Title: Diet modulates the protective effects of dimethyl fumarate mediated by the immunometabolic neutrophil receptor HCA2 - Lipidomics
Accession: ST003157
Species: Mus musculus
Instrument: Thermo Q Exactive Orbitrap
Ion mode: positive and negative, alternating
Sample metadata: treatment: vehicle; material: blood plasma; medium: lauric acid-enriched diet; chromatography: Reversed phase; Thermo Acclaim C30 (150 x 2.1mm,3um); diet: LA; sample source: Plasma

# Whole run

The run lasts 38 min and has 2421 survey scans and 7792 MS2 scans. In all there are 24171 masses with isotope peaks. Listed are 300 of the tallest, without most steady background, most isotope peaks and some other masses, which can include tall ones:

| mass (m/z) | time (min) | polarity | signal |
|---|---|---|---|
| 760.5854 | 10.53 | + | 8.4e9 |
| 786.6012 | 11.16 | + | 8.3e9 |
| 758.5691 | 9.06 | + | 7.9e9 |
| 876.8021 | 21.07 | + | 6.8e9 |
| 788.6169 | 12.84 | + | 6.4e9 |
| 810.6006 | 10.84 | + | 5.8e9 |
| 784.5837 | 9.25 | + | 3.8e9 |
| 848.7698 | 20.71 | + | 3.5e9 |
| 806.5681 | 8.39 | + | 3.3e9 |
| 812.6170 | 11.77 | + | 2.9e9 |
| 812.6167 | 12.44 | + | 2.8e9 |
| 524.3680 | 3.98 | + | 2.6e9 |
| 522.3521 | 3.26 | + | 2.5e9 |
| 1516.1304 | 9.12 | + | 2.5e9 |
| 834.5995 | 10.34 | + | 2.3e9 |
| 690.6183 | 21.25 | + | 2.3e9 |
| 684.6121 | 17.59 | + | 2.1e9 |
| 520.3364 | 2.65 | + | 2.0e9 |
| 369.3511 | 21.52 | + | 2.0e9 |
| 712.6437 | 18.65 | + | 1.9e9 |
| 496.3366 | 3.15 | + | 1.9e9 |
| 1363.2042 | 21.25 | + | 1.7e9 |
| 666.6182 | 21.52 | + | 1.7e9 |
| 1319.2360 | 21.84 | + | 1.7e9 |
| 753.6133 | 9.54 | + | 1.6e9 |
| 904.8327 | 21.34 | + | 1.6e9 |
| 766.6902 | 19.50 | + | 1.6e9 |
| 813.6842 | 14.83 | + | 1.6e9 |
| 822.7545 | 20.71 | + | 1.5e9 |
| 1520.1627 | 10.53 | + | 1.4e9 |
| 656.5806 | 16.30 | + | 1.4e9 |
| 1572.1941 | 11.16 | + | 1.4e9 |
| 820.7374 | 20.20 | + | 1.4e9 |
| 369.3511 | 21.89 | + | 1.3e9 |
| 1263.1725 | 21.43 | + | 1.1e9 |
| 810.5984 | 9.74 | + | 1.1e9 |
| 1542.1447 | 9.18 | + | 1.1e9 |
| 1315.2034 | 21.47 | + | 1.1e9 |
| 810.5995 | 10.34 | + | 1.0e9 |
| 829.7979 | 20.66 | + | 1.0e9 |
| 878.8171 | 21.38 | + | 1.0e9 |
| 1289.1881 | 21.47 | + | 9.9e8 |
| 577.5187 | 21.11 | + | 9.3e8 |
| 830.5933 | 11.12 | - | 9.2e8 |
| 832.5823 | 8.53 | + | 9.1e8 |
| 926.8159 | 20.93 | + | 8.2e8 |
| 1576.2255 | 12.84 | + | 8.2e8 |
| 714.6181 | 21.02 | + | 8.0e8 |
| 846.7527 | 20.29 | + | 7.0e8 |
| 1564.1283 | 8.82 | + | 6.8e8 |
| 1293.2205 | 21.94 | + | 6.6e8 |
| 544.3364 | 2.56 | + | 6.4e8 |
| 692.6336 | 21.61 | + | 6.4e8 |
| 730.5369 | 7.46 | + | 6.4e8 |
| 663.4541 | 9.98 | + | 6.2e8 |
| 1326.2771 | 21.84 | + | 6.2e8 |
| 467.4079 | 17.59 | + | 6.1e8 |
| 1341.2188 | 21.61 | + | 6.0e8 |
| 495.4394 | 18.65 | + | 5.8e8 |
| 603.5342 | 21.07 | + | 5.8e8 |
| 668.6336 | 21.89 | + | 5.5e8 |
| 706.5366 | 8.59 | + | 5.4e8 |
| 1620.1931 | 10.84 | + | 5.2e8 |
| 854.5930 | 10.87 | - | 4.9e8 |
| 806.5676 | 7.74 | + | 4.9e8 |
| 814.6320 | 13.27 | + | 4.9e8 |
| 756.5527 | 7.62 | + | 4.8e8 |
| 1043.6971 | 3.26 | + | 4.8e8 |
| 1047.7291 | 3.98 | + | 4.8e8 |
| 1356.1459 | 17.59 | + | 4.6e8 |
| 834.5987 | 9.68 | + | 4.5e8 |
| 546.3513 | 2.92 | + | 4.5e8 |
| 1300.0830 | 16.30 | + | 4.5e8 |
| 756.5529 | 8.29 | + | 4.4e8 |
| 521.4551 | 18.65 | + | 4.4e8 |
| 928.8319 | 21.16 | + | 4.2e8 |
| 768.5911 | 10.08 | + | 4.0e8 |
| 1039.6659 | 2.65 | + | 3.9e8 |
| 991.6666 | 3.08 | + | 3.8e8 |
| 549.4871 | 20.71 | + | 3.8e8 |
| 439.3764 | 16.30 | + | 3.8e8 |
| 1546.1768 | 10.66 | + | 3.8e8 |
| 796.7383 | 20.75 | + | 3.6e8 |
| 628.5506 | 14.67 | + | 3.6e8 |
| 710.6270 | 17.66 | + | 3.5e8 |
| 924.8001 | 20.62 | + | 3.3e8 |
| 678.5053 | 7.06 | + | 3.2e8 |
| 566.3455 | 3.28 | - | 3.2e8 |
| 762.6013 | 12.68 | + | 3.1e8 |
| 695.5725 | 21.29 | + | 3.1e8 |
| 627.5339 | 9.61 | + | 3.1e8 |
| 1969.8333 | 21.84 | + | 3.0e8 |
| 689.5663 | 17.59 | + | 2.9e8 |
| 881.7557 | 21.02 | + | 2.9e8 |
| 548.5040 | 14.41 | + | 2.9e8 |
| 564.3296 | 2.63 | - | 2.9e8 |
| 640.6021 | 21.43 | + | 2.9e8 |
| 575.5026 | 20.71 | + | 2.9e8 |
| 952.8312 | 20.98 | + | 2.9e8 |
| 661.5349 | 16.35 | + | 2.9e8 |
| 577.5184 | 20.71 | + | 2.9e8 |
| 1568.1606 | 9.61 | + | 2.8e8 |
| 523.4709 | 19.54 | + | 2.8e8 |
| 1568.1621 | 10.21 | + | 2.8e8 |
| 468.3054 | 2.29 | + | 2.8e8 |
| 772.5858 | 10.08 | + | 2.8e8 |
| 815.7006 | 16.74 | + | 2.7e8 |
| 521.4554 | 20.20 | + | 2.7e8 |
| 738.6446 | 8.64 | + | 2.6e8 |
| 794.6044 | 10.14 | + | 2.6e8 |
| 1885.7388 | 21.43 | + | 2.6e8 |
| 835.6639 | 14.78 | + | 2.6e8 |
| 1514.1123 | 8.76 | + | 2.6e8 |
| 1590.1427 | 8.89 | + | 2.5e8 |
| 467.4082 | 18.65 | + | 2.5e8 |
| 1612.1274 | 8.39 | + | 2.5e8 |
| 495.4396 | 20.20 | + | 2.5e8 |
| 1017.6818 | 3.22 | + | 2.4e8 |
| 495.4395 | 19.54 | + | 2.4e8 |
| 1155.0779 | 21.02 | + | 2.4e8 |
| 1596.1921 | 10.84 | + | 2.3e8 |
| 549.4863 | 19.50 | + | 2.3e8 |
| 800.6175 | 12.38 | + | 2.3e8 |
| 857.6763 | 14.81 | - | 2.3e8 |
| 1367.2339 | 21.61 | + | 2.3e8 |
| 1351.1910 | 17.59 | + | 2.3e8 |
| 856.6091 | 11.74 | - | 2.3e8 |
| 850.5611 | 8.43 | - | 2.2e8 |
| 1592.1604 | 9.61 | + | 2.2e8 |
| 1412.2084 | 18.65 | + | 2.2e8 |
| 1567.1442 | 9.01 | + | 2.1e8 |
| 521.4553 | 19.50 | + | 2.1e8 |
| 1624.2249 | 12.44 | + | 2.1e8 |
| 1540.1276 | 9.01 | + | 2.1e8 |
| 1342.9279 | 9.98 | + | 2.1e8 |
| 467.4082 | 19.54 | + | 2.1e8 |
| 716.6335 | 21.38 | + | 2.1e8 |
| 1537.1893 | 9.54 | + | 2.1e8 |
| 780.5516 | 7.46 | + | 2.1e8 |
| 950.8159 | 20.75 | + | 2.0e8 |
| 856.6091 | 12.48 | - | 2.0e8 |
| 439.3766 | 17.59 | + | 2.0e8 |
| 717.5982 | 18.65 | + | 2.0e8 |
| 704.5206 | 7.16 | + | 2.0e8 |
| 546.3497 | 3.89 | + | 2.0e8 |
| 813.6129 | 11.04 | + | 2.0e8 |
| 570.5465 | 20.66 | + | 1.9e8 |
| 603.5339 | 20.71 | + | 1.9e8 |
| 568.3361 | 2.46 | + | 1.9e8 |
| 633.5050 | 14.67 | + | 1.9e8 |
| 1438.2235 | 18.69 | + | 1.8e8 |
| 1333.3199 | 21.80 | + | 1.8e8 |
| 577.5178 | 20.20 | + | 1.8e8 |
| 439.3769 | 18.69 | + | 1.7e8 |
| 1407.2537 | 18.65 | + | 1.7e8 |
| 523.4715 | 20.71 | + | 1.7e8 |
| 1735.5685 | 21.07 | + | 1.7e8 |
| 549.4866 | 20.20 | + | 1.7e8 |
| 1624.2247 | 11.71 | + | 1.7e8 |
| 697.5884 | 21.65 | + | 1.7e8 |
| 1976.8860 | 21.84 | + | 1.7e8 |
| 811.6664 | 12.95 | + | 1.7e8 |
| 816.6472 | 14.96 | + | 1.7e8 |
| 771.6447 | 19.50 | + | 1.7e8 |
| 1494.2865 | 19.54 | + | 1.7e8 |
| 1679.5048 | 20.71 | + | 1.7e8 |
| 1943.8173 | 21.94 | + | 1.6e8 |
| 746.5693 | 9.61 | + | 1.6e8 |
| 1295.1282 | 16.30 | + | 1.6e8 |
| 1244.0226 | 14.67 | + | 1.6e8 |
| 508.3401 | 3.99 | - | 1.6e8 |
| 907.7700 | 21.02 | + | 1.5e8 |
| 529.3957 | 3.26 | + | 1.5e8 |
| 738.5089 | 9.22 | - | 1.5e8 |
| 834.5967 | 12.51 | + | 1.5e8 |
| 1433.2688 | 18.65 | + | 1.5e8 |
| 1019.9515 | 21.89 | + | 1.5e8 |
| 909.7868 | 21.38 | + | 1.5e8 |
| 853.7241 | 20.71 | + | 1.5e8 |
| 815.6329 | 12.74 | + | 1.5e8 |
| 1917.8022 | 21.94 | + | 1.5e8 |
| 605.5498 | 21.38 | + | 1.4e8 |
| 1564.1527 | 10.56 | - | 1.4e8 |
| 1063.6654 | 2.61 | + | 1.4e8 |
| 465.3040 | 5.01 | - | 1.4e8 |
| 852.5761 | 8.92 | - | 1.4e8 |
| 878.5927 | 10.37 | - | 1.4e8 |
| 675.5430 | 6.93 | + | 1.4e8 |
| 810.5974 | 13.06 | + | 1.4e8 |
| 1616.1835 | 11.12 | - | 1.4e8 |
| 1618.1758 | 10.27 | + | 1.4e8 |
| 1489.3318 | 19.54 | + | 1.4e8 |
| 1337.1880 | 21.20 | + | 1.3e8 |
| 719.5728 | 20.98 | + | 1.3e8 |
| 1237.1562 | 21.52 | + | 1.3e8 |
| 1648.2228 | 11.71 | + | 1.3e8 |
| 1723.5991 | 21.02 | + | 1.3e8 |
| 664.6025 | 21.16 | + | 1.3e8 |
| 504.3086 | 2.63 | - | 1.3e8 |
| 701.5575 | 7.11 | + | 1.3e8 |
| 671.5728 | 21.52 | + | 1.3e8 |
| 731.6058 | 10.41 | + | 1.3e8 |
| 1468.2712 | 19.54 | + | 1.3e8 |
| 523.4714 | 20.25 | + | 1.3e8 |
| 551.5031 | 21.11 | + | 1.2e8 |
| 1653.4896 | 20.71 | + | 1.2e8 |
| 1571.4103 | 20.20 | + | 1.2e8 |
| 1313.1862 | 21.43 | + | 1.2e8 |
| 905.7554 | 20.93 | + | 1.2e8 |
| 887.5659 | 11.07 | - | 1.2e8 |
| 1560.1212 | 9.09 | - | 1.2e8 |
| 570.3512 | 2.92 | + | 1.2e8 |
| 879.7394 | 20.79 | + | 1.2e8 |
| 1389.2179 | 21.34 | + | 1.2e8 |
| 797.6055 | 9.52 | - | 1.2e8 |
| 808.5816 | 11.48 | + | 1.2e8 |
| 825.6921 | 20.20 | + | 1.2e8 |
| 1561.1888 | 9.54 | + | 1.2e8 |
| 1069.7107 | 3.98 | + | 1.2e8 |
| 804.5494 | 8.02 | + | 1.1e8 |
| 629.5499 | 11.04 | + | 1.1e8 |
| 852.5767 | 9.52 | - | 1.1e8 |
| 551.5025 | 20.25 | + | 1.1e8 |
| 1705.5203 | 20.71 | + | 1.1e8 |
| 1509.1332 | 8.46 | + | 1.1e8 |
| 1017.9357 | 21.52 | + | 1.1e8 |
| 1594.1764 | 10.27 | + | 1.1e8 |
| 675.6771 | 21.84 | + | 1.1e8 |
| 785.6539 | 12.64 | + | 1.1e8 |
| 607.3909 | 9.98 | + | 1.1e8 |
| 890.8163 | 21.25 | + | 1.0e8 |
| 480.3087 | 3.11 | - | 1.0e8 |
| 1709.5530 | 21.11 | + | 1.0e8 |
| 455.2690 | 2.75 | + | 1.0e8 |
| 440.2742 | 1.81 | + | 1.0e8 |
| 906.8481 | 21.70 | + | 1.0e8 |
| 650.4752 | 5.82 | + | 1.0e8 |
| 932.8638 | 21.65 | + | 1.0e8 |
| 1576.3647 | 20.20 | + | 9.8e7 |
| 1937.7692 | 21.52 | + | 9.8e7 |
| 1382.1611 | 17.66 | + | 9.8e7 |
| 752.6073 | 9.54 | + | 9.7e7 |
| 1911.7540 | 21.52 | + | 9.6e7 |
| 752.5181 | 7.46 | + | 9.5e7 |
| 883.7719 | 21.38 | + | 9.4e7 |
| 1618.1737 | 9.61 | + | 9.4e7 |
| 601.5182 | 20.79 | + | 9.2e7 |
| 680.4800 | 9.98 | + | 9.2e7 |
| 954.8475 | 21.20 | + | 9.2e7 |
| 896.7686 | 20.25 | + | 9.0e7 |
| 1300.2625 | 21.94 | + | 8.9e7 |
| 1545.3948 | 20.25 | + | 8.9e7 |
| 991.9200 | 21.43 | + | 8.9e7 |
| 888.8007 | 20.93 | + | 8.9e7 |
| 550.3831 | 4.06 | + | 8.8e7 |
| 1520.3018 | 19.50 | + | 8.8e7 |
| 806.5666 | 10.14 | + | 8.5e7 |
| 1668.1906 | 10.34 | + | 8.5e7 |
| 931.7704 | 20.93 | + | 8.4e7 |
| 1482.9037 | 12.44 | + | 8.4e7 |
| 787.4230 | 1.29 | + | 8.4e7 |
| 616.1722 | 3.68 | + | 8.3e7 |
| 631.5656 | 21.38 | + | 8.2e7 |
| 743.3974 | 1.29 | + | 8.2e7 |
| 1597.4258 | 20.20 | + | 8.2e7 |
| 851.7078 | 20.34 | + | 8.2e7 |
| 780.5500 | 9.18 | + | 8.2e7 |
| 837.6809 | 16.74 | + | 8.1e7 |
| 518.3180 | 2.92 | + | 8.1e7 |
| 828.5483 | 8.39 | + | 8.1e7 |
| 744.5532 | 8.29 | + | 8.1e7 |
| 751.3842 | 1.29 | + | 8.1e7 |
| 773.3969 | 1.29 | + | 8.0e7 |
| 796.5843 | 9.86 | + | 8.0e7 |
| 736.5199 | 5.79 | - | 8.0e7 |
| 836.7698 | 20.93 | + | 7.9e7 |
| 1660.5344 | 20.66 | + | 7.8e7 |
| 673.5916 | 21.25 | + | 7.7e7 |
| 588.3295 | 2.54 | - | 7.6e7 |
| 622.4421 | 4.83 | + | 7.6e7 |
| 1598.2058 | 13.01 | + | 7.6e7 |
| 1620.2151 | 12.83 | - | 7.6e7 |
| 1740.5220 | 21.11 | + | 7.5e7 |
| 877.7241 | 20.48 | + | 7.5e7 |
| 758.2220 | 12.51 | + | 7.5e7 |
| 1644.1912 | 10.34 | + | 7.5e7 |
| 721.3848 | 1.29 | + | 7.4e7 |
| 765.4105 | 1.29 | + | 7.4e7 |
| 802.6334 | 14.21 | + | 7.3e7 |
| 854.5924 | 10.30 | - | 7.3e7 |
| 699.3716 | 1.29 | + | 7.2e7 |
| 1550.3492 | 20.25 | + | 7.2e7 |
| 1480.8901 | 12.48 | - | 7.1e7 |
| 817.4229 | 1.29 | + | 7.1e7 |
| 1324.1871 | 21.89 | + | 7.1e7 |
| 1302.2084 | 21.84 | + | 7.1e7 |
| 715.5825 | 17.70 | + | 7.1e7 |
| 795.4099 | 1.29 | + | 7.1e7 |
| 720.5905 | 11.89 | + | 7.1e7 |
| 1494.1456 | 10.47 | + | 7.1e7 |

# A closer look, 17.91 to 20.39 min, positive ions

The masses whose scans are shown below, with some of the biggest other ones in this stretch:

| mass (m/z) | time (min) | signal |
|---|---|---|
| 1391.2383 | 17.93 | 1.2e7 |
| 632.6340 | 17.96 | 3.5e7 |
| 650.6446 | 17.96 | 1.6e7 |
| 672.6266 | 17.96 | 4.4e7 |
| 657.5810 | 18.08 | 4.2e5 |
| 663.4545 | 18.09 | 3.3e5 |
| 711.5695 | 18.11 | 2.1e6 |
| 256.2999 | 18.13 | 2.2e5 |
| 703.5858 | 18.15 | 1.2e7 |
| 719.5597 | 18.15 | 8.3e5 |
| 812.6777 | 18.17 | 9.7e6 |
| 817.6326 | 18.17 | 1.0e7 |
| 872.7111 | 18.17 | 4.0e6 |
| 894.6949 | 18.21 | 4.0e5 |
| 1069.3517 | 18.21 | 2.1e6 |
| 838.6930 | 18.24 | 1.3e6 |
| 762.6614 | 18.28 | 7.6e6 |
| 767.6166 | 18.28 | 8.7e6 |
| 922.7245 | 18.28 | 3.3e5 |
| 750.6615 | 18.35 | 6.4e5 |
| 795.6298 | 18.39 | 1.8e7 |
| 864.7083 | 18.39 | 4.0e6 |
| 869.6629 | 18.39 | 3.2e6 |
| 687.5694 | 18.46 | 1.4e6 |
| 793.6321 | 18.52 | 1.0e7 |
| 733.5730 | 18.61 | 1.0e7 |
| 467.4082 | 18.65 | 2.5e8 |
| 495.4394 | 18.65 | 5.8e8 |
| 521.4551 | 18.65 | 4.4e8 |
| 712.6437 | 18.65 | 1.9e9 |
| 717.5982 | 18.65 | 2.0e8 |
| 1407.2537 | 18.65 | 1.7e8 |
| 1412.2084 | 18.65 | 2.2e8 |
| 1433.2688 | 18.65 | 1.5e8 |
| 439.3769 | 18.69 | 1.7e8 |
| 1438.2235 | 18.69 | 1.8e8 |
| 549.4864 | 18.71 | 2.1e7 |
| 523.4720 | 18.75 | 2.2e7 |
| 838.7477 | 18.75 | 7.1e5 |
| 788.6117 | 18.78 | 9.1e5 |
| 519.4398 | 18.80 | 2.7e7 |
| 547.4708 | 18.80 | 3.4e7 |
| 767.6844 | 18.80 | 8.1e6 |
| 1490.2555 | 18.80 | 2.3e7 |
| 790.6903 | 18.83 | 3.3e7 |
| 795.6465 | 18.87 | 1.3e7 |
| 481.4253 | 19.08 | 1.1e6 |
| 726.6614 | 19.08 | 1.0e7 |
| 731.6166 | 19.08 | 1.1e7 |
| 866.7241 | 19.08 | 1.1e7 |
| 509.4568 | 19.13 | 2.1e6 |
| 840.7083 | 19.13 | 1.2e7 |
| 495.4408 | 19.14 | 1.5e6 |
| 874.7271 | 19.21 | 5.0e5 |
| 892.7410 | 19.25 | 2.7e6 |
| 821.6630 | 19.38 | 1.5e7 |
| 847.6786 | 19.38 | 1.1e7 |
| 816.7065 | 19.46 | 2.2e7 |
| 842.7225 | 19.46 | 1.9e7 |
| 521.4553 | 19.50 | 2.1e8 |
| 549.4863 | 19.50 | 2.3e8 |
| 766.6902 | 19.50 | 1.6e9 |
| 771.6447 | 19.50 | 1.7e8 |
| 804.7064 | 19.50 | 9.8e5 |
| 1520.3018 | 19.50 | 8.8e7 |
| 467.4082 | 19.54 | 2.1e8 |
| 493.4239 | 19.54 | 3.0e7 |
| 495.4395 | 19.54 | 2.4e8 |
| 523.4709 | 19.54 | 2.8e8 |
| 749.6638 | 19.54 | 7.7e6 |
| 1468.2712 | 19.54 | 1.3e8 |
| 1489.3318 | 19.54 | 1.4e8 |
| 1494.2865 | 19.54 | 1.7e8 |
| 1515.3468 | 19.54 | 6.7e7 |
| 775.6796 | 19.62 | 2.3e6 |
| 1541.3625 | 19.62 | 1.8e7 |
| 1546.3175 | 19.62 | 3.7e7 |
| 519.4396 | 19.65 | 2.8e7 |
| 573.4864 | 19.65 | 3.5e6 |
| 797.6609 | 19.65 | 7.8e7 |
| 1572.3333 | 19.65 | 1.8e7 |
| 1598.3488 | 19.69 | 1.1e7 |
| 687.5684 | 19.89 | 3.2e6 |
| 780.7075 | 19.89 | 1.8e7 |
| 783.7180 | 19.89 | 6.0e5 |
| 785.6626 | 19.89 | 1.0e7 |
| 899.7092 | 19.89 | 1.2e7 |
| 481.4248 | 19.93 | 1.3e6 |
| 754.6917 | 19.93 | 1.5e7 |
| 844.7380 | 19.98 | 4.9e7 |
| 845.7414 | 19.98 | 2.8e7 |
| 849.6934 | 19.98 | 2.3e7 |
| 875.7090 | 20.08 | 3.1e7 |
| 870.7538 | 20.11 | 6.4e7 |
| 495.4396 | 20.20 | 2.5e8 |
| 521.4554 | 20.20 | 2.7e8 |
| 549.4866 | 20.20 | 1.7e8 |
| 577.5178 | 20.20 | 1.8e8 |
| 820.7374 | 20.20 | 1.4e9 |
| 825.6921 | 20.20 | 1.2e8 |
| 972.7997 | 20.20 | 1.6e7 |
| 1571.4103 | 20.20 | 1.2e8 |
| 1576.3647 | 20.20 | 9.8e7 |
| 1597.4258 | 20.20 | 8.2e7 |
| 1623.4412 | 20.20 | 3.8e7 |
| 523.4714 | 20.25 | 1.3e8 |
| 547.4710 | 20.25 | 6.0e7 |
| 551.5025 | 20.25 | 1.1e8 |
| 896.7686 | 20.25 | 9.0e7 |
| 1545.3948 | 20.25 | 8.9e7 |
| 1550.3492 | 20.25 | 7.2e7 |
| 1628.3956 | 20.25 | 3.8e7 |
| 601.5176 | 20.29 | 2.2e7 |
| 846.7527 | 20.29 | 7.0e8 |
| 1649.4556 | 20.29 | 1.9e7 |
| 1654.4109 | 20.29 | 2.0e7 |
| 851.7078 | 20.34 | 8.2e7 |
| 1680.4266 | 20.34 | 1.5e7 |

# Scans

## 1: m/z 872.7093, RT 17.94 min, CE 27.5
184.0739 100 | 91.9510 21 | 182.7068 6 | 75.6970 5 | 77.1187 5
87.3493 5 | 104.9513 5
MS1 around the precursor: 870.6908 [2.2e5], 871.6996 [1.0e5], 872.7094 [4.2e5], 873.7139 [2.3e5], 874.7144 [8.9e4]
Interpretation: Ion C50H99NO8P+, likely [M+H]+ of C50H98NO8P; structure open. Likely class: Glycerophospholipids.
Peak formulas, by exact mass: 184.0739 C5H15NO4P+

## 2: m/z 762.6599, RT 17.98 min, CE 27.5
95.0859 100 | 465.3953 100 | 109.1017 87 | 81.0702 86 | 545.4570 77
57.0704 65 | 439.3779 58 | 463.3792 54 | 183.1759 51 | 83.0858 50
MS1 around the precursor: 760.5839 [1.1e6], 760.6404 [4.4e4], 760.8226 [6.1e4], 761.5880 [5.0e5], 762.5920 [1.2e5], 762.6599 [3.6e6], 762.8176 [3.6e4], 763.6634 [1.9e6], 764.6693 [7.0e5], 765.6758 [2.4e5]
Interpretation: Level 3: TG 44:3 | C47H84O6 | [M+NH4]+.
Peak formulas, by exact mass: 545.4570 C35H61O4+; 465.3953 C29H53O4+; 463.3792 C29H51O4+; 439.3779 C27H51O4+; 183.1759 C12H23O+; 109.1017 C8H13+; 95.0859 C7H11+; 83.0858 C6H11+; 81.0702 C6H9+; 57.0704 C4H9+

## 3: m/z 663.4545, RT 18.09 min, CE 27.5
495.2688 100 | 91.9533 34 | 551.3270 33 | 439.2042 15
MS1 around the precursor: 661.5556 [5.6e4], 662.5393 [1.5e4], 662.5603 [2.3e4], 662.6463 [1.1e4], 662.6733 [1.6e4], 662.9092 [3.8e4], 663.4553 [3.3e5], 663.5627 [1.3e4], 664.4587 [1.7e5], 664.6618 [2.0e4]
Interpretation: Likely Tris(2,4-di-tert-butylphenyl)phosphate, CC(C)(C)c1ccc(OP(=O)(Oc2ccc(C(C)(C)C)cc2C(C)(C)C)Oc2ccc(C(C)(C)C)cc2C(C)(C)C)c(C(C)(C)C)c1 (C42H63O4P, [M+H]+).
Peak formulas, by exact mass: 551.3270 C34H48O4P+; 495.2688 C30H40O4P+; 439.2042 C26H32O4P+
Chance of each structure for C42H63O4P [M+H]+: 0.76 Tris(2,4-di-tert-butylphenyl)phosphate, CC(C)(C)c1ccc(OP(=O)(Oc2ccc(C(C)(C)C)cc2C(C)(C)C)Oc2ccc(C(C)(C)C)cc2C(C)(C)C)c(C(C)(C)C)c1; 0.04 tris(3,5-ditert-butylphenyl) phosphate, CC(C)(C)c1cc(OP(=O)(Oc2cc(C(C)(C)C)cc(C(C)(C)C)c2)Oc2cc(C(C)(C)C)cc(C(C)(C)C)c2)cc(C(C)(C)C)c1; 0.20 none of these

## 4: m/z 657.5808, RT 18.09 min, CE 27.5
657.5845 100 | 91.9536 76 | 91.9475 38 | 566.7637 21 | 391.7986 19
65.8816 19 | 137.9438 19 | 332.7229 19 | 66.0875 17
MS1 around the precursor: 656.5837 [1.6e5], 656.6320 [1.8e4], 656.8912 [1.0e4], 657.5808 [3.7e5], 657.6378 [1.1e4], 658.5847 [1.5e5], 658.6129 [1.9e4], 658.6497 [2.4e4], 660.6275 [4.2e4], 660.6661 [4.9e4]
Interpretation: Reads as inorganic or metal-containing ion.

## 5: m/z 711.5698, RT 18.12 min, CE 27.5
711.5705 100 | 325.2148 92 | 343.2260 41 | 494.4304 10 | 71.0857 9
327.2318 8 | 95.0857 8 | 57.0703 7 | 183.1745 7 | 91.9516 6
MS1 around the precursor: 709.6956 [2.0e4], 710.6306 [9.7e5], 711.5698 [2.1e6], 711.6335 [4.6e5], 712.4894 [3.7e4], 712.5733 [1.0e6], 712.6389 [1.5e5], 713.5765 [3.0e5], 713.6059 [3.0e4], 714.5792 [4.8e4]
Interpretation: Fragments with one fitting formula: 95.0857 C7H11+, 71.0857 C5H11+, 57.0703 C4H9+. Formula: undetermined. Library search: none.

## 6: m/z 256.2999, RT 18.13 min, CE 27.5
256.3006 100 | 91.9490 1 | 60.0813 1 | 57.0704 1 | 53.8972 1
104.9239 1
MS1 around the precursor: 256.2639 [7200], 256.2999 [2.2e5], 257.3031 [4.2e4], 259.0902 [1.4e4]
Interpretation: The ion is C17H38N+.

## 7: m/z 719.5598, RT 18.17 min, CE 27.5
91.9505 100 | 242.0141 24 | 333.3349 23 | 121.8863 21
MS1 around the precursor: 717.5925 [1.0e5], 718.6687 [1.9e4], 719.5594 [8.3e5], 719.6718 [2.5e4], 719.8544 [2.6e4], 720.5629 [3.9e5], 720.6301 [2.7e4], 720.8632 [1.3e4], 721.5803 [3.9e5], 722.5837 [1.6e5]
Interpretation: Best ion formula, uncertain: C42H80KO6+. Another ion of the same compound would help confirm this. Much of the strong signal is not assigned to this ion.

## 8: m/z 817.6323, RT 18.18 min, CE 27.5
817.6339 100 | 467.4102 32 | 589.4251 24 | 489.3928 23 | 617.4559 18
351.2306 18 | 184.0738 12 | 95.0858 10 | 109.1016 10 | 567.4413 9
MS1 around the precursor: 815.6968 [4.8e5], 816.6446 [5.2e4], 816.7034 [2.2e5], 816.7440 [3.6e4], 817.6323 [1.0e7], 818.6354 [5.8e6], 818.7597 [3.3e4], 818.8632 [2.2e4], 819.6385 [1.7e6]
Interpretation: Fragments with one fitting formula: 109.1016 C8H13+, 95.0858 C7H11+. Formula: undetermined. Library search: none.

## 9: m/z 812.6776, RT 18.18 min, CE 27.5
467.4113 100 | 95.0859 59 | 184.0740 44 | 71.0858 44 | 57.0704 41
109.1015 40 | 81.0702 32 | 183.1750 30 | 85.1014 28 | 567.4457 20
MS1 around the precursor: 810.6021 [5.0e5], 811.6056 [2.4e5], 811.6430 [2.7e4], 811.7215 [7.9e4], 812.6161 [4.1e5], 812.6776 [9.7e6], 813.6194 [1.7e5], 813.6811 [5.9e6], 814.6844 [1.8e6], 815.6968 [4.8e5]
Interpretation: Level 3: TG 48:6 | C51H86O6 | [M+NH4]+.
Peak formulas, by exact mass: 567.4457 C37H59O4+; 467.4113 C29H55O4+; 183.1750 C12H23O+; 109.1015 C8H13+; 95.0859 C7H11+; 85.1014 C6H13+; 81.0702 C6H9+; 71.0858 C5H11+; 57.0704 C4H9+

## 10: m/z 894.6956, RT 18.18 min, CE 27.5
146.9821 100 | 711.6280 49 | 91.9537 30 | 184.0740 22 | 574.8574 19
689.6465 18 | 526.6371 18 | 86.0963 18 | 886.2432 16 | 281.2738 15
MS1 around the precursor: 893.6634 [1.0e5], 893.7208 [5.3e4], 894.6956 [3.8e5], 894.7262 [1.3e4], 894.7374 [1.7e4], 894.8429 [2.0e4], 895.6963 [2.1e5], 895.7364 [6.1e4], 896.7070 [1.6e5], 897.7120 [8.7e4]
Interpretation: This mass peaks at the same time as that of scan 1, and the two masses fit one molecule, C50H98NO8P, as [M+H]+ there and [M+Na]+ here. Probably PC 42:1, C50H98NO8P, as [M+Na]+. Another ion of the same compound would help confirm this.
Peak formulas, by exact mass: 146.9821 C2H5NaO4P+; 86.0963 C5H12N+

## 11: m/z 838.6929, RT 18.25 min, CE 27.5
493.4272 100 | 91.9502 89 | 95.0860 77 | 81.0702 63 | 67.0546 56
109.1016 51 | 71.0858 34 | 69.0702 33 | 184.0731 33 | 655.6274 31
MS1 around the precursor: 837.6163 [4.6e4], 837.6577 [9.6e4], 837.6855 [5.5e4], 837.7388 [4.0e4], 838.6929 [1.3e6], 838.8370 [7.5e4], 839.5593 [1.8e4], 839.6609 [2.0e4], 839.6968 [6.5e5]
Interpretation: Fragments with one fitting formula: 109.1016 C8H13+, 95.0860 C7H11+, 81.0702 C6H9+, 71.0858 C5H11+, 69.0702 C5H9+, 67.0546 C5H7+. Formula: undetermined. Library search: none.

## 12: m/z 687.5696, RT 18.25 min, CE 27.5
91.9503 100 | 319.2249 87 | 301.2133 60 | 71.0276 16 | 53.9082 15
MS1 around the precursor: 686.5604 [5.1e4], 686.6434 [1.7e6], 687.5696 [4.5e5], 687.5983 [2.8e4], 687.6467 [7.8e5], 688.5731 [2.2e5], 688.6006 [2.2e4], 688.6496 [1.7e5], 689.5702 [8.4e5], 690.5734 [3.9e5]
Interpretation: Best ion formula, uncertain: C45H76NaO3+. Likely class: Steroids and steroid derivatives. A better scan would help confirm this. The spectrum may be mixed.
Peak formulas, by exact mass: 301.2133 C18H30NaO2+

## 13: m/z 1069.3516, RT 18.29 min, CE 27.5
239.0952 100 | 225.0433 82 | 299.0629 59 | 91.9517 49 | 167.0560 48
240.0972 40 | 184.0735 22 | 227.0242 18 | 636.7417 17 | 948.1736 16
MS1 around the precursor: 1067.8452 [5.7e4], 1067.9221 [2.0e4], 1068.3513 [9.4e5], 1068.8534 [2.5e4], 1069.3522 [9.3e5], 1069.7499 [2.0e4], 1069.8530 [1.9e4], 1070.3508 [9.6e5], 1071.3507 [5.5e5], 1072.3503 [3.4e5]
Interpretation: Reads as siloxane background ion.

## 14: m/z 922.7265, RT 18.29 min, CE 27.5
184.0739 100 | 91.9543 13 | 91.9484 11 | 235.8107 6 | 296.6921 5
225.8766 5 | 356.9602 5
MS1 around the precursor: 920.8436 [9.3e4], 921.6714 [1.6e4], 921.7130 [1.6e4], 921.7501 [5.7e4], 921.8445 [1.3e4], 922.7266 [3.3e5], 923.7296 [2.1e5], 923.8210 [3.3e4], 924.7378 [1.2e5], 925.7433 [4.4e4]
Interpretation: Lipid: PC 46:4 (C54H100NO8P, [M+H]+).
Peak formulas, by exact mass: 184.0739 C5H15NO4P+

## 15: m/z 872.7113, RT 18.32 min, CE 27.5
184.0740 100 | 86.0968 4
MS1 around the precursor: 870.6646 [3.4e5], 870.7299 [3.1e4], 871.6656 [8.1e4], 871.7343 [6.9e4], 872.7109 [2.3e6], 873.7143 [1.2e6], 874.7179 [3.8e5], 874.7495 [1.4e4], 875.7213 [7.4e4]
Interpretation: Comes out with scan 10, and the two masses fit one molecule, C50H98NO8P, as [M+Na]+ there and [M+H]+ here. The ion is then C50H99NO8P+.
Peak formulas, by exact mass: 184.0740 C5H15NO4P+; 86.0968 C5H12N+

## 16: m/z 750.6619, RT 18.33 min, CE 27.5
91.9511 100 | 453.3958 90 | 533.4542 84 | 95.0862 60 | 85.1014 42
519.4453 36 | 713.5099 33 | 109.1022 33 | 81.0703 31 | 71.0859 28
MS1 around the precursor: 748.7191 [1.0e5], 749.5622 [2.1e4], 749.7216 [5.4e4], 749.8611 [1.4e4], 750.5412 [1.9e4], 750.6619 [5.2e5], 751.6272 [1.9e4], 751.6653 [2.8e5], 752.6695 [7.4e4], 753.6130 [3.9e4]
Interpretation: Level 3: TG 43:2 | C46H84O6 | [M+NH4]+.
Peak formulas, by exact mass: 533.4542 C34H61O4+; 519.4453 C33H59O4+; 453.3958 C28H53O4+; 109.1022 C8H13+; 95.0862 C7H11+; 85.1014 C6H13+; 81.0703 C6H9+; 71.0859 C5H11+

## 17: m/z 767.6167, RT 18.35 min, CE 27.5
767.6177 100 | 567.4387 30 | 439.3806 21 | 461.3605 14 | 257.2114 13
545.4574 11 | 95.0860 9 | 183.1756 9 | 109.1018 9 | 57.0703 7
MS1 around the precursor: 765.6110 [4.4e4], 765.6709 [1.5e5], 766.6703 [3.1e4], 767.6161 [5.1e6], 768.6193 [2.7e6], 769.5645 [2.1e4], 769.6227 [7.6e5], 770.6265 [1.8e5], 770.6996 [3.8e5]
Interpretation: This mass peaks at the same time as that of scan 2, and together they fit one molecule, C47H84O6, as [M+NH4]+ there and [M+Na]+ here. The ion is then C47H84NaO6+.
Peak formulas, by exact mass: 767.6177 precursor; 567.4387 C35H60NaO4+; 257.2114 C15H29O3+; 183.1756 C12H23O+; 109.1018 C8H13+; 95.0860 C7H11+; 57.0703 C4H9+

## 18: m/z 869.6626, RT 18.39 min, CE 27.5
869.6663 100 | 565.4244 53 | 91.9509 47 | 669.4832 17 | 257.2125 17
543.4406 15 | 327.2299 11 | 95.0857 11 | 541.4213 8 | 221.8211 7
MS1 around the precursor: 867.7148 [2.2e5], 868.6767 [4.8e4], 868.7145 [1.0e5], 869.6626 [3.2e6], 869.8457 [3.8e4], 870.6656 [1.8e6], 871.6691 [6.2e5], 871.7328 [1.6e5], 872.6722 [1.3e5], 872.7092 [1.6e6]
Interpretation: Best ion formula, uncertain: C55H90NaO6+.
Peak formulas, by exact mass: 869.6663 precursor; 669.4832 C43H66NaO4+; 541.4213 C33H58NaO4+; 257.2125 C15H29O3+; 95.0857 C7H11+

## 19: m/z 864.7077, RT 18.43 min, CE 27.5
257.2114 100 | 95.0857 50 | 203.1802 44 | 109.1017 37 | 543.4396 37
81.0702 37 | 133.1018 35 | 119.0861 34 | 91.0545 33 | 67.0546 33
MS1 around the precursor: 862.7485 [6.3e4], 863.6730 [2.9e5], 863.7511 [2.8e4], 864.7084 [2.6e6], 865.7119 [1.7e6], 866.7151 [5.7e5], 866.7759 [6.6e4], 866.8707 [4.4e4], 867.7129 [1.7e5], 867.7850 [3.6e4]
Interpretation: Ion C55H94NO6+, likely [M+NH4]+ of C55H90O6; structure open. Likely class: Glycerolipids.
Peak formulas, by exact mass: 543.4396 C35H59O4+; 257.2114 C15H29O3+; 203.1802 C15H23+; 133.1018 C10H13+; 119.0861 C9H11+; 109.1017 C8H13+; 95.0857 C7H11+; 91.0545 C7H7+; 81.0702 C6H9+; 67.0546 C5H7+

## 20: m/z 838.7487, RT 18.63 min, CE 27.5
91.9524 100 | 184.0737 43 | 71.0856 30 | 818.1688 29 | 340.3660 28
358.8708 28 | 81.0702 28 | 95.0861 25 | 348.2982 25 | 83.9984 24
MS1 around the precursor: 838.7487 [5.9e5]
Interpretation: Fragments with one fitting formula: 95.0861 C7H11+, 81.0702 C6H9+, 71.0856 C5H11+. Formula: undetermined. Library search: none.

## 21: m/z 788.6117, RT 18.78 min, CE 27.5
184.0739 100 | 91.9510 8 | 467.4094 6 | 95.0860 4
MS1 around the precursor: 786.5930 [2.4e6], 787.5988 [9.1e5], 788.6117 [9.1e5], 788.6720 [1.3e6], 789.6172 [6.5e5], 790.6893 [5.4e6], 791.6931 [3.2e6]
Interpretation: Probably PC 36:1, C44H86NO8P, as [M+H]+. The spectrum may be mixed.
Peak formulas, by exact mass: 467.4094 C29H55O4+; 184.0739 C5H15NO4P+; 95.0860 C7H11+

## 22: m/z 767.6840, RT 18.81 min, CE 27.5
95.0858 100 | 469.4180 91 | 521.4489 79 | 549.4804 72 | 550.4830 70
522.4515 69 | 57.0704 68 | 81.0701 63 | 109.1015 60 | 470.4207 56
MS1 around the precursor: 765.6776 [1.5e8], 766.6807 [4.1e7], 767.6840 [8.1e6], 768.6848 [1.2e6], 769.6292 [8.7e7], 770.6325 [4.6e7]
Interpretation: The ion is C46H91N2O6+. Another ion of the same compound would help confirm this.
Peak formulas, by exact mass: 550.4830 C34H64NO4+; 549.4804 C30H65N2O6+; 522.4515 C32H60NO4+; 470.4207 C28H56NO4+; 109.1015 C8H13+; 95.0858 C7H11+; 81.0701 C6H9+; 57.0704 C4H9+

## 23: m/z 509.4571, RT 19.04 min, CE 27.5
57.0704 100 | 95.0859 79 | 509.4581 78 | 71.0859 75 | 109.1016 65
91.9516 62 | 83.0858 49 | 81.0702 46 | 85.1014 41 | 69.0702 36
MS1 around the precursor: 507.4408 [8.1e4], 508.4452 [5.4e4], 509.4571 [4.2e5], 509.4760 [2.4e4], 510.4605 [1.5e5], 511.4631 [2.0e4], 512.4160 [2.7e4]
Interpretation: The ion is C32H61O4+. Likely class: Glycerolipids. May be an in-source fragment.
Peak formulas, by exact mass: 509.4581 precursor; 109.1016 C8H13+; 95.0859 C7H11+; 85.1014 C6H13+; 83.0858 C6H11+; 81.0702 C6H9+; 71.0859 C5H11+; 69.0702 C5H9+; 57.0704 C4H9+

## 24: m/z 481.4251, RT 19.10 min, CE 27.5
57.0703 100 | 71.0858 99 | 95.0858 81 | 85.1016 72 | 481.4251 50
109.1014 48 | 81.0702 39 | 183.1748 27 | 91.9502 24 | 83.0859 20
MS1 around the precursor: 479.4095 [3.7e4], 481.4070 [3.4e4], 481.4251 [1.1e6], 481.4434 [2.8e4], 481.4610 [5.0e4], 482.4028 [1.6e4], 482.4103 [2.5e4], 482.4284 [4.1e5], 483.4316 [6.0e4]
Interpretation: The ion is C30H57O4+. Likely class: Glycerolipids. May be an in-source fragment.
Peak formulas, by exact mass: 481.4251 precursor; 183.1748 C12H23O+; 109.1014 C8H13+; 95.0858 C7H11+; 85.1016 C6H13+; 83.0859 C6H11+; 81.0702 C6H9+; 71.0858 C5H11+; 57.0703 C4H9+

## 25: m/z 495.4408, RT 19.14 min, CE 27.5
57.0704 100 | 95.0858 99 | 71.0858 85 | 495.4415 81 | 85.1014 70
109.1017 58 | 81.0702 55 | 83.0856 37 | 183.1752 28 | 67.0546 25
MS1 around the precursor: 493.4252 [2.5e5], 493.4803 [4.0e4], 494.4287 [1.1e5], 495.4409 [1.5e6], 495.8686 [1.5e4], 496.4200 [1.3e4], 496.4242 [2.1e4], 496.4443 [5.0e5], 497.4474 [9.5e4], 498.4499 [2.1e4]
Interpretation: The ion is C31H59O4+. Likely class: Glycerolipids.
Peak formulas, by exact mass: 495.4415 precursor; 183.1752 C12H23O+; 109.1017 C8H13+; 95.0858 C7H11+; 85.1014 C6H13+; 83.0856 C6H11+; 81.0702 C6H9+; 71.0858 C5H11+; 67.0546 C5H7+; 57.0704 C4H9+

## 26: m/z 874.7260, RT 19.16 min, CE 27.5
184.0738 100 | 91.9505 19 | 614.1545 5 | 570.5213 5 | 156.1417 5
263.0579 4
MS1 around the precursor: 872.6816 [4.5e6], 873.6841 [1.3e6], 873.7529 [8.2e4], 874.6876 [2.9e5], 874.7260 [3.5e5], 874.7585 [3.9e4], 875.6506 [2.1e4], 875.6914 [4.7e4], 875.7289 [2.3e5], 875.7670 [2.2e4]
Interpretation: [M+H]+ of PC 42:0, C50H100NO8P (rule-based lipid annotation). Only the total of carbons and double bonds is known.
Peak formulas, by exact mass: 184.0738 C5H15NO4P+

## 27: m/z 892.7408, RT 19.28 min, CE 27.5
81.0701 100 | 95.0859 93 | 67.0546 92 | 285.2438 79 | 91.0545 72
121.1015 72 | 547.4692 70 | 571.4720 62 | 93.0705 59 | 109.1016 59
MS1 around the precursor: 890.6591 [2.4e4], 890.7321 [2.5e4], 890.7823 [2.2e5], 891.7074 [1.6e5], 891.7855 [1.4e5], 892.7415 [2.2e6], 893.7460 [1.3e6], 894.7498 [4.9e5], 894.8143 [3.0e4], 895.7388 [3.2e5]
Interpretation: Best ion formula, uncertain: C57H98NO6+.
Peak formulas, by exact mass: 571.4720 C37H63O4+; 547.4692 C35H63O4+; 285.2438 C17H33O3+; 121.1015 C9H13+; 109.1016 C8H13+; 95.0859 C7H11+; 93.0705 C7H9+; 91.0545 C7H7+; 81.0701 C6H9+; 67.0546 C5H7+

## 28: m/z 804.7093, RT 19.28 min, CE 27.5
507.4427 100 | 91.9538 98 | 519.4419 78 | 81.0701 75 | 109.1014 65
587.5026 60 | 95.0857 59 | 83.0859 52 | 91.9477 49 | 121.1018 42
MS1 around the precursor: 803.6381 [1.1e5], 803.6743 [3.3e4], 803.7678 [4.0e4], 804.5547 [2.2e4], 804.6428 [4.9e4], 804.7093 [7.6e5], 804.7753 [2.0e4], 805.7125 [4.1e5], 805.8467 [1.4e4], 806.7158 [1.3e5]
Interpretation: The ion is C50H94NO6+. Likely class: Glycerolipids.
Peak formulas, by exact mass: 587.5026 C38H67O4+; 519.4419 C33H59O4+; 507.4427 C32H59O4+; 121.1018 C9H13+; 109.1014 C8H13+; 95.0857 C7H11+; 83.0859 C6H11+; 81.0701 C6H9+

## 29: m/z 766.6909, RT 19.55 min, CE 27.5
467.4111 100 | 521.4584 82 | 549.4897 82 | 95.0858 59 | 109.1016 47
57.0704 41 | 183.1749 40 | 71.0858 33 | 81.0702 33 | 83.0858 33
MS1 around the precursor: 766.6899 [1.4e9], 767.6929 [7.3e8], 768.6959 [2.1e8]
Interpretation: [M+NH4]+ of TG 44:1, C47H88O6 (rule-based lipid annotation).
Peak formulas, by exact mass: 549.4897 C35H65O4+; 521.4584 C33H61O4+; 467.4111 C29H55O4+; 183.1749 C12H23O+; 109.1016 C8H13+; 95.0858 C7H11+; 83.0858 C6H11+; 81.0702 C6H9+; 71.0858 C5H11+; 57.0704 C4H9+

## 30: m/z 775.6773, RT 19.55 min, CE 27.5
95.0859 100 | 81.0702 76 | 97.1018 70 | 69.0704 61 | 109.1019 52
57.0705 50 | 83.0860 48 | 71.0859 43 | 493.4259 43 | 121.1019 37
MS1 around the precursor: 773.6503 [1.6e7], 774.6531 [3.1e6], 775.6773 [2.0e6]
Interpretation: Ion C49H91O6+, likely [M+H]+ of C49H90O6; structure open. Likely class: Glycerolipids.
Peak formulas, by exact mass: 493.4259 C31H57O4+; 121.1019 C9H13+; 109.1019 C8H13+; 97.1018 C7H13+; 95.0859 C7H11+; 83.0860 C6H11+; 81.0702 C6H9+; 71.0859 C5H11+; 69.0704 C5H9+; 57.0705 C4H9+

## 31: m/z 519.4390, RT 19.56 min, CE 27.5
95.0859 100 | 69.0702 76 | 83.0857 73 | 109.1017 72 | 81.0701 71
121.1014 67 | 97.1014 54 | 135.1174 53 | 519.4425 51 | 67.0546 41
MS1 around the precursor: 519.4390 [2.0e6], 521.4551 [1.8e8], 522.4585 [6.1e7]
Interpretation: The ion is C33H59O4+. Likely class: Glycerolipids.
Peak formulas, by exact mass: 519.4425 precursor; 135.1174 C10H15+; 121.1014 C9H13+; 109.1017 C8H13+; 97.1014 C7H13+; 95.0859 C7H11+; 83.0857 C6H11+; 81.0701 C6H9+; 69.0702 C5H9+; 67.0546 C5H7+

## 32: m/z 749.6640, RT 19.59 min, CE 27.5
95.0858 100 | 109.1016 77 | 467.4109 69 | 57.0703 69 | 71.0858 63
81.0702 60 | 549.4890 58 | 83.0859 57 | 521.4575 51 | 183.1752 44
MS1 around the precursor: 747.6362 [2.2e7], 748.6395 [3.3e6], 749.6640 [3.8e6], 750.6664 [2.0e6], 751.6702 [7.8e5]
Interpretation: Elutes with scan 29, and together they fit one molecule, C47H88O6, as [M+NH4]+ there and [M+H]+ here. So this ion is probably C47H89O6+.
Peak formulas, by exact mass: 549.4890 C35H65O4+; 521.4575 C33H61O4+; 467.4109 C29H55O4+; 183.1752 C12H23O+; 109.1016 C8H13+; 95.0858 C7H11+; 83.0859 C6H11+; 81.0702 C6H9+; 71.0858 C5H11+; 57.0703 C4H9+

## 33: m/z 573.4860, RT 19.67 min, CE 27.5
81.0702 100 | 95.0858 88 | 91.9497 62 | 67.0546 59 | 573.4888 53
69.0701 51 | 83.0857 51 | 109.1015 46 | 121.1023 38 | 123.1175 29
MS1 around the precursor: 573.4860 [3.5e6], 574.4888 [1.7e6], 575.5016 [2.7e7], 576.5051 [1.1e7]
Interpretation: The ion is C35H66NaO4+. Another ion of the same compound would help confirm this.
Peak formulas, by exact mass: 573.4888 precursor; 123.1175 C9H15+; 121.1023 C9H13+; 109.1015 C8H13+; 95.0858 C7H11+; 83.0857 C6H11+; 81.0702 C6H9+; 69.0701 C5H9+; 67.0546 C5H7+

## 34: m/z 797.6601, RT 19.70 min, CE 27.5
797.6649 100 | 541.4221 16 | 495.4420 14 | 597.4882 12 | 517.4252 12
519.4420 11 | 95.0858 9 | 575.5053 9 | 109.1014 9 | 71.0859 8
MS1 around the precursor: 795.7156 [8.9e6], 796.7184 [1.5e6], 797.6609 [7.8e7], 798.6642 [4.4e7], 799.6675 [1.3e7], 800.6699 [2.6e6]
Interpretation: Elutes with scan 30, and the two masses fit one molecule, C49H90O6, as [M+H]+ there and [M+Na]+ here. The ion is then C49H90NaO6+.
Peak formulas, by exact mass: 797.6649 precursor; 597.4882 C37H66NaO4+; 541.4221 C33H58NaO4+; 109.1014 C8H13+; 95.0858 C7H11+; 71.0859 C5H11+

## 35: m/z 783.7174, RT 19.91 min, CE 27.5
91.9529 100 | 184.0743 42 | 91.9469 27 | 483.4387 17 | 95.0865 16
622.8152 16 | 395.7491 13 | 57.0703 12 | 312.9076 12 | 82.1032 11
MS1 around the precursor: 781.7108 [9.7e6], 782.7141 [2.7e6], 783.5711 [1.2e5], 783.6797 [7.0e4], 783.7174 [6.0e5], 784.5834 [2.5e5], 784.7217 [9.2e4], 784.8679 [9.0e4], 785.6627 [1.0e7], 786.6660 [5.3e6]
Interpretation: Fragments with one fitting formula: 95.0865 C7H11+, 57.0703 C4H9+. Formula: undetermined. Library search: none.

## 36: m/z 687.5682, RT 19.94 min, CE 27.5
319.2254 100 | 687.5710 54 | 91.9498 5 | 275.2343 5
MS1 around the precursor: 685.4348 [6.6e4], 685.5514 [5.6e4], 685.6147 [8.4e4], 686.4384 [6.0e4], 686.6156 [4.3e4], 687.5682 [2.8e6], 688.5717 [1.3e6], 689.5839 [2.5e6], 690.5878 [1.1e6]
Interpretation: Ranked ion formulas (unconfirmed): C42H75N2O5+, score 0.09. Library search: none.

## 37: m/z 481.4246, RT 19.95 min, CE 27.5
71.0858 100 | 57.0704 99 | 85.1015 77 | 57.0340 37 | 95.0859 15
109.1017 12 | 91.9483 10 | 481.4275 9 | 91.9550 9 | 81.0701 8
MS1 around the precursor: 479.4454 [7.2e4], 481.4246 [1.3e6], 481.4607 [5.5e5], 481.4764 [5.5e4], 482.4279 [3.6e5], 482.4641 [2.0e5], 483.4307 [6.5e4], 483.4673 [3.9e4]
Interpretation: Best ion formula, uncertain: C30H57O4+.
Peak formulas, by exact mass: 481.4275 precursor; 109.1017 C8H13+; 95.0859 C7H11+; 85.1015 C6H13+; 81.0701 C6H9+; 71.0858 C5H11+; 57.0704 C4H9+; 57.0340 C3H5O+

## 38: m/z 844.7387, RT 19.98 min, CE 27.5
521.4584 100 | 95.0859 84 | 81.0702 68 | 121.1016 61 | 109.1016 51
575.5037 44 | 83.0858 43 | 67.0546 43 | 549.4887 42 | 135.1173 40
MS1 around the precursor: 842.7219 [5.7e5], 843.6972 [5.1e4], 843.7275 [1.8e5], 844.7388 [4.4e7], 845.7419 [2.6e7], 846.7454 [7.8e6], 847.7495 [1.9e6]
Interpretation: [M+NH4]+ of TG 50:4, C53H94O6 (rule-based lipid annotation).
Peak formulas, by exact mass: 575.5037 C37H67O4+; 549.4887 C35H65O4+; 521.4584 C33H61O4+; 135.1173 C10H15+; 121.1016 C9H13+; 109.1016 C8H13+; 95.0859 C7H11+; 83.0858 C6H11+; 81.0702 C6H9+; 67.0546 C5H7+

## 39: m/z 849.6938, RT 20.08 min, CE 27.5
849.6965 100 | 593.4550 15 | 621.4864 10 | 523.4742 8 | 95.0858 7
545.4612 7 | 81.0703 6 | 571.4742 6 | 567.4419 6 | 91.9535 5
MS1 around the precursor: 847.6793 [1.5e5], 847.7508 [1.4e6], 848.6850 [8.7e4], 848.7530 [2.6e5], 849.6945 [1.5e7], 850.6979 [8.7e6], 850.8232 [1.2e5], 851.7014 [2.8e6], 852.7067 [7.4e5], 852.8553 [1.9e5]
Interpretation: Comes out with scan 38, and the two masses fit one molecule, C53H94O6, as [M+NH4]+ there and [M+Na]+ here. That would make the ion C53H94NaO6+.
Peak formulas, by exact mass: 849.6965 precursor; 621.4864 C39H66NaO4+; 593.4550 C37H62NaO4+; 545.4612 C35H61O4+; 95.0858 C7H11+; 81.0703 C6H9+

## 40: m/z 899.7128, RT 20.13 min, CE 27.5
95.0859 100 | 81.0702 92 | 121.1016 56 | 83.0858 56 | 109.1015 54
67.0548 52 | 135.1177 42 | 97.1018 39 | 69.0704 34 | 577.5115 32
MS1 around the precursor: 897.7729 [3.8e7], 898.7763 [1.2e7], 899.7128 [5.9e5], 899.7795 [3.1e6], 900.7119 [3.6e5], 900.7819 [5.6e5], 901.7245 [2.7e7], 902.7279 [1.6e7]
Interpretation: Best ion formula, uncertain: C57H96NaO6+. The spectrum may be mixed.
Peak formulas, by exact mass: 135.1177 C10H15+; 121.1016 C9H13+; 109.1015 C8H13+; 97.1018 C7H13+; 95.0859 C7H11+; 83.0858 C6H11+; 81.0702 C6H9+; 69.0704 C5H9+; 67.0548 C5H7+

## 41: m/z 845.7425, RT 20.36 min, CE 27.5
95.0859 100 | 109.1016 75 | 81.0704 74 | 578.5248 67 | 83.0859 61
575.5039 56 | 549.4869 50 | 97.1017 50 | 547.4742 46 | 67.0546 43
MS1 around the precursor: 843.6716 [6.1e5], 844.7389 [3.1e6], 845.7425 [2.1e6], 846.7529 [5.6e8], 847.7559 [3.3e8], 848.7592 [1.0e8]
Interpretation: Best ion formula, uncertain: C53H98NO6+.

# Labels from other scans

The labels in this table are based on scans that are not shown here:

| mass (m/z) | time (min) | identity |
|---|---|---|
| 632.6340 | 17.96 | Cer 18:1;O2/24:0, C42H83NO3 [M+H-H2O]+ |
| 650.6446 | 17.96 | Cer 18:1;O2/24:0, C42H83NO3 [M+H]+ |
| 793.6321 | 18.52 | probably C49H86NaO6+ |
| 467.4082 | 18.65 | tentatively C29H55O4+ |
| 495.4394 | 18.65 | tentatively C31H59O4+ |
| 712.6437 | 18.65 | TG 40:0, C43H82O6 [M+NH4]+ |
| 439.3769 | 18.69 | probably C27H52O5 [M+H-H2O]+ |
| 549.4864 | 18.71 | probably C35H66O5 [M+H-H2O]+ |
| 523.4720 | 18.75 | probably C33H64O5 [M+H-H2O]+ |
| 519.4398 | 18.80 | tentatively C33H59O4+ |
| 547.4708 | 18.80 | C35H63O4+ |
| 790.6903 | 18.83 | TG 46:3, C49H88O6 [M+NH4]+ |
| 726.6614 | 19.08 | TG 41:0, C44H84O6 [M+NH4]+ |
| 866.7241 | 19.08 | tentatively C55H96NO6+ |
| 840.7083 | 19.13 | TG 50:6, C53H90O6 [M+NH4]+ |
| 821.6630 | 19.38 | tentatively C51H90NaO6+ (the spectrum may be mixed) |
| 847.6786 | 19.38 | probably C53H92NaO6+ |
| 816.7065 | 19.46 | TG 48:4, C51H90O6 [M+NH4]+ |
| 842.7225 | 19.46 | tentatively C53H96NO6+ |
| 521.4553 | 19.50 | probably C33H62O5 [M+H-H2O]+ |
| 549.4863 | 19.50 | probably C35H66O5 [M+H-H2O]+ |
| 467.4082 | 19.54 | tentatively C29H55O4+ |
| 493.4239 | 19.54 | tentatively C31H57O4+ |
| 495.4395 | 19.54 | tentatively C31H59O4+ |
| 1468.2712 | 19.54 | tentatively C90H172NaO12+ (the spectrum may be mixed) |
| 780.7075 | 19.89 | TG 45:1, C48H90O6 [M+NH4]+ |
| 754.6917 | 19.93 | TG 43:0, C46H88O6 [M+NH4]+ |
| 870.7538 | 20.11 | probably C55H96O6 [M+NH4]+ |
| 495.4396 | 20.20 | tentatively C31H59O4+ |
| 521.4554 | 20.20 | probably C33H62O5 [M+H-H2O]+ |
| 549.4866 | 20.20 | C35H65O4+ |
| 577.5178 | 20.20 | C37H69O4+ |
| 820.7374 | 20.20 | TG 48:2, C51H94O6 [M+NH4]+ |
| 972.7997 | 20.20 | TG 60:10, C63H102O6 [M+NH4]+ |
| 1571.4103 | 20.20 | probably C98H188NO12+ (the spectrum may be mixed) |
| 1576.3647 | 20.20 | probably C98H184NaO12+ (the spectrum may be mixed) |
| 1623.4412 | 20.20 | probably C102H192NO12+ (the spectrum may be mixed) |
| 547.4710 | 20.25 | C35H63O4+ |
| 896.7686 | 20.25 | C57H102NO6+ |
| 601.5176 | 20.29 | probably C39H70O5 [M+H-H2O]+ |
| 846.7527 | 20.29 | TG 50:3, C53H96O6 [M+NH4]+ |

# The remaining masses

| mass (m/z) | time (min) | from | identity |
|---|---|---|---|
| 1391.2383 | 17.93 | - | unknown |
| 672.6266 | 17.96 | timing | probably [M+Na]+ of the molecule that gives 650.6446 (Cer 18:1;O2/24:0) |
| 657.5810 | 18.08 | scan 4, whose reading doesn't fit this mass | unknown |
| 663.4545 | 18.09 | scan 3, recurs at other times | likely Tris(2,4-di-tert-butylphenyl)phosphate, C42H63O4P [M+H]+, usually a lab contaminant (perhaps background, or a peak's tail) |
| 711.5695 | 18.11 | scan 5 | unknown |
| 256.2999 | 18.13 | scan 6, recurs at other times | probably C17H38N+ (perhaps background, or a peak's tail) |
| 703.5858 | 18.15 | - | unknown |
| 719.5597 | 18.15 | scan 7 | tentatively C42H80KO6+ (the spectrum may be mixed) |
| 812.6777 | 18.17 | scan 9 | TG 48:6, C51H86O6 [M+NH4]+ |
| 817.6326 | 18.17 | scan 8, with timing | probably [M+Na]+ of the molecule that gives 812.6777 (TG 48:6) |
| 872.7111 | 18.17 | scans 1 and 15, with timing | probably [M+H]+ of the molecule that gives 894.6949 (likely PC 42:1) |
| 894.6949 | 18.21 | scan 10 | likely PC 42:1, C50H98NO8P [M+Na]+ |
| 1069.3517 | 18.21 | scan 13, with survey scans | probably an isotope peak of 1068.3510 |
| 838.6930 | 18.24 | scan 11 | unknown |
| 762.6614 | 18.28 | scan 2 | TG 44:3, C47H84O6 [M+NH4]+ |
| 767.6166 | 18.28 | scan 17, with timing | probably [M+Na]+ of the molecule that gives 762.6614 (TG 44:3) |
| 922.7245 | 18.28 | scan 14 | PC 46:4, C54H100NO8P [M+H]+ |
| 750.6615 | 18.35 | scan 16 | TG 43:2, C46H84O6 [M+NH4]+ |
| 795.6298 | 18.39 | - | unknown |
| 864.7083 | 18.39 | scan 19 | probably C55H90O6 [M+NH4]+ |
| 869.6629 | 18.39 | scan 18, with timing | probably [M+Na]+ of the molecule that gives 864.7083 (C55H90O6) |
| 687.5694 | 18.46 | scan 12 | tentatively C45H76NaO3+ (the spectrum may be mixed) |
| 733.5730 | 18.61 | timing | probably [M+K]+ of the molecule that gives 712.6437 (TG 40:0) |
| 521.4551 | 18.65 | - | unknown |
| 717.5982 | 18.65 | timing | probably [M+Na]+ of the molecule that gives 712.6437 (TG 40:0) |
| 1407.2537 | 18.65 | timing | probably [2M+NH4]+ of the molecule that gives 712.6437 (TG 40:0) |
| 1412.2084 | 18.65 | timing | probably [2M+Na]+ of the molecule that gives 712.6437 (TG 40:0) |
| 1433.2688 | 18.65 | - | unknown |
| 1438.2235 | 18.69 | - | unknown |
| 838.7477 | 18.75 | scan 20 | unknown |
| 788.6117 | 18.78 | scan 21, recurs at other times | likely PC 36:1, C44H86NO8P [M+H]+ (the spectrum may be mixed) (perhaps background, or a peak's tail) |
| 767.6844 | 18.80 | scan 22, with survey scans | probably an isotope peak of 764.6747, and not the ion that its scan alone suggests |
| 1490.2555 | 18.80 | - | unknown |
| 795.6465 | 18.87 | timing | probably [M+Na]+ of the molecule that gives 790.6903 (TG 46:3) |
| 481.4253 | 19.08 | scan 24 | C30H57O4+ |
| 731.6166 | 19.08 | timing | probably [M+Na]+ of the molecule that gives 726.6614 (TG 41:0) |
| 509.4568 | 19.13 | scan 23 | C32H61O4+ |
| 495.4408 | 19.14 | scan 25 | C31H59O4+ |
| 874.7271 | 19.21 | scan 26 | PC 42:0, C50H100NO8P [M+H]+ |
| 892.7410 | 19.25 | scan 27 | tentatively C57H98NO6+ |
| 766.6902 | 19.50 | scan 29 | TG 44:1, C47H88O6 [M+NH4]+ |
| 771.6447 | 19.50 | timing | probably [M+Na]+ of the molecule that gives 766.6902 (TG 44:1) |
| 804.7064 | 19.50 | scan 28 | C50H94NO6+ |
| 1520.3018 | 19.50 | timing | probably [2M+Na]+ of the molecule that gives 766.6902 (TG 44:1) |
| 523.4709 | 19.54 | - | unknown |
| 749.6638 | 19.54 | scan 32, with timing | probably [M+H]+ of the molecule that gives 766.6902 (TG 44:1) |
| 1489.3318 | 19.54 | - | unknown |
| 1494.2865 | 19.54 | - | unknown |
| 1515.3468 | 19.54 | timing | probably [2M+NH4]+ of the molecule that gives 766.6902 (TG 44:1) |
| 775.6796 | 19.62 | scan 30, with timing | probably [M+H]+ of the molecule that gives 797.6609 (C49H90O6) |
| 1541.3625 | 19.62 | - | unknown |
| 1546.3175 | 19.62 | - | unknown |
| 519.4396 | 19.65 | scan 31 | C33H59O4+ |
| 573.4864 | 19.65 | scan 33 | probably C35H66NaO4+ |
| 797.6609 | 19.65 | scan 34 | probably C49H90O6 [M+Na]+ |
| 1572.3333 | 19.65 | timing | probably [2M+Na]+ of the molecule that gives 797.6609 (C49H90O6) |
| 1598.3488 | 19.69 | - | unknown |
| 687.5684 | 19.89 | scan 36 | unknown |
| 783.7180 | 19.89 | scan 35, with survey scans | probably an isotope peak of 780.7075 |
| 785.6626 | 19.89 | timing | probably [M+Na]+ of the molecule that gives 780.7075 (TG 45:1) |
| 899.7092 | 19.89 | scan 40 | tentatively C57H96NaO6+ (the spectrum may be mixed) |
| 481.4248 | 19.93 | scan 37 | tentatively C30H57O4+ |
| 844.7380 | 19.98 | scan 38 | TG 50:4, C53H94O6 [M+NH4]+ |
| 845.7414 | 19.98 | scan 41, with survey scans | probably an isotope peak of 844.7380 |
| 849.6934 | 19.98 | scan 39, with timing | probably [M+Na]+ of the molecule that gives 844.7380 (TG 50:4) |
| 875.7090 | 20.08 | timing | probably [M+Na]+ of the molecule that gives 870.7538 (C55H96O6) |
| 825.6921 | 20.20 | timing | probably [M+Na]+ of the molecule that gives 820.7374 (TG 48:2) |
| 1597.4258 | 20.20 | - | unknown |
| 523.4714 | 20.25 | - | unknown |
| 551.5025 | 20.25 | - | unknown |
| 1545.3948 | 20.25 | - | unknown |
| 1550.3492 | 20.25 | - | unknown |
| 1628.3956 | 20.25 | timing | probably [2M+Na]+ of the molecule that gives 820.7374 (TG 48:2) |
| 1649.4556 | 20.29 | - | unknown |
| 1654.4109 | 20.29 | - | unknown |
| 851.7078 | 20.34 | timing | probably [M+Na]+ of the molecule that gives 846.7527 (TG 50:3) |
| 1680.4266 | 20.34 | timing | probably [2M+Na]+ of the molecule that gives 846.7527 (TG 50:3) |

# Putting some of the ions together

- At 17.96 min, 2 masses probably come from one molecule, Cer 18:1;O2/24:0 (C42H83NO3): 650.6446 [M+H]+ and 672.6266 [M+Na]+.
- At 18.17 min, 2 masses probably come from one molecule, TG 48:6 (C51H86O6): 812.6777 [M+NH4]+ and 817.6326 [M+Na]+.
- At 18.21 min, 2 masses probably come from one molecule, likely PC 42:1 (C50H98NO8P): 894.6949 [M+Na]+ and 872.7111 [M+H]+.
- At 18.28 min, 2 masses probably come from one molecule, TG 44:3 (C47H84O6): 762.6614 [M+NH4]+ and 767.6166 [M+Na]+.
- At 18.39 min, 2 masses probably come from one molecule, C55H90O6: 864.7083 [M+NH4]+ and 869.6629 [M+Na]+.
- At 18.65 min, 5 masses probably come from one molecule, TG 40:0 (C43H82O6): 712.6437 [M+NH4]+, 717.5982 [M+Na]+, 733.5730 [M+K]+, 1412.2084 [2M+Na]+ and 1407.2537 [2M+NH4]+.
- At 18.83 min, 2 masses probably come from one molecule, TG 46:3 (C49H88O6): 790.6903 [M+NH4]+ and 795.6465 [M+Na]+.
- At 19.08 min, 2 masses probably come from one molecule, TG 41:0 (C44H84O6): 726.6614 [M+NH4]+ and 731.6166 [M+Na]+.
- At 19.50 min, 5 masses probably come from one molecule, TG 44:1 (C47H88O6): 766.6902 [M+NH4]+, 749.6638 [M+H]+, 771.6447 [M+Na]+, 1520.3018 [2M+Na]+ and 1515.3468 [2M+NH4]+.
- At 19.65 min, 3 masses probably come from one molecule, C49H90O6: 797.6609 [M+Na]+, 775.6796 [M+H]+ and 1572.3333 [2M+Na]+.
- At 19.89 min, 2 masses probably come from one molecule, TG 45:1 (C48H90O6): 780.7075 [M+NH4]+ and 785.6626 [M+Na]+.
- At 19.98 min, 2 masses probably come from one molecule, TG 50:4 (C53H94O6): 844.7380 [M+NH4]+ and 849.6934 [M+Na]+.
- At 20.11 min, 2 masses probably come from one molecule, C55H96O6: 870.7538 [M+NH4]+ and 875.7090 [M+Na]+.
- At 20.20 min, 3 masses probably come from one molecule, TG 48:2 (C51H94O6): 820.7374 [M+NH4]+, 825.6921 [M+Na]+ and 1628.3956 [2M+Na]+.
- At 20.29 min, 3 masses probably come from one molecule, TG 50:3 (C53H96O6): 846.7527 [M+NH4]+, 851.7078 [M+Na]+ and 1680.4266 [2M+Na]+.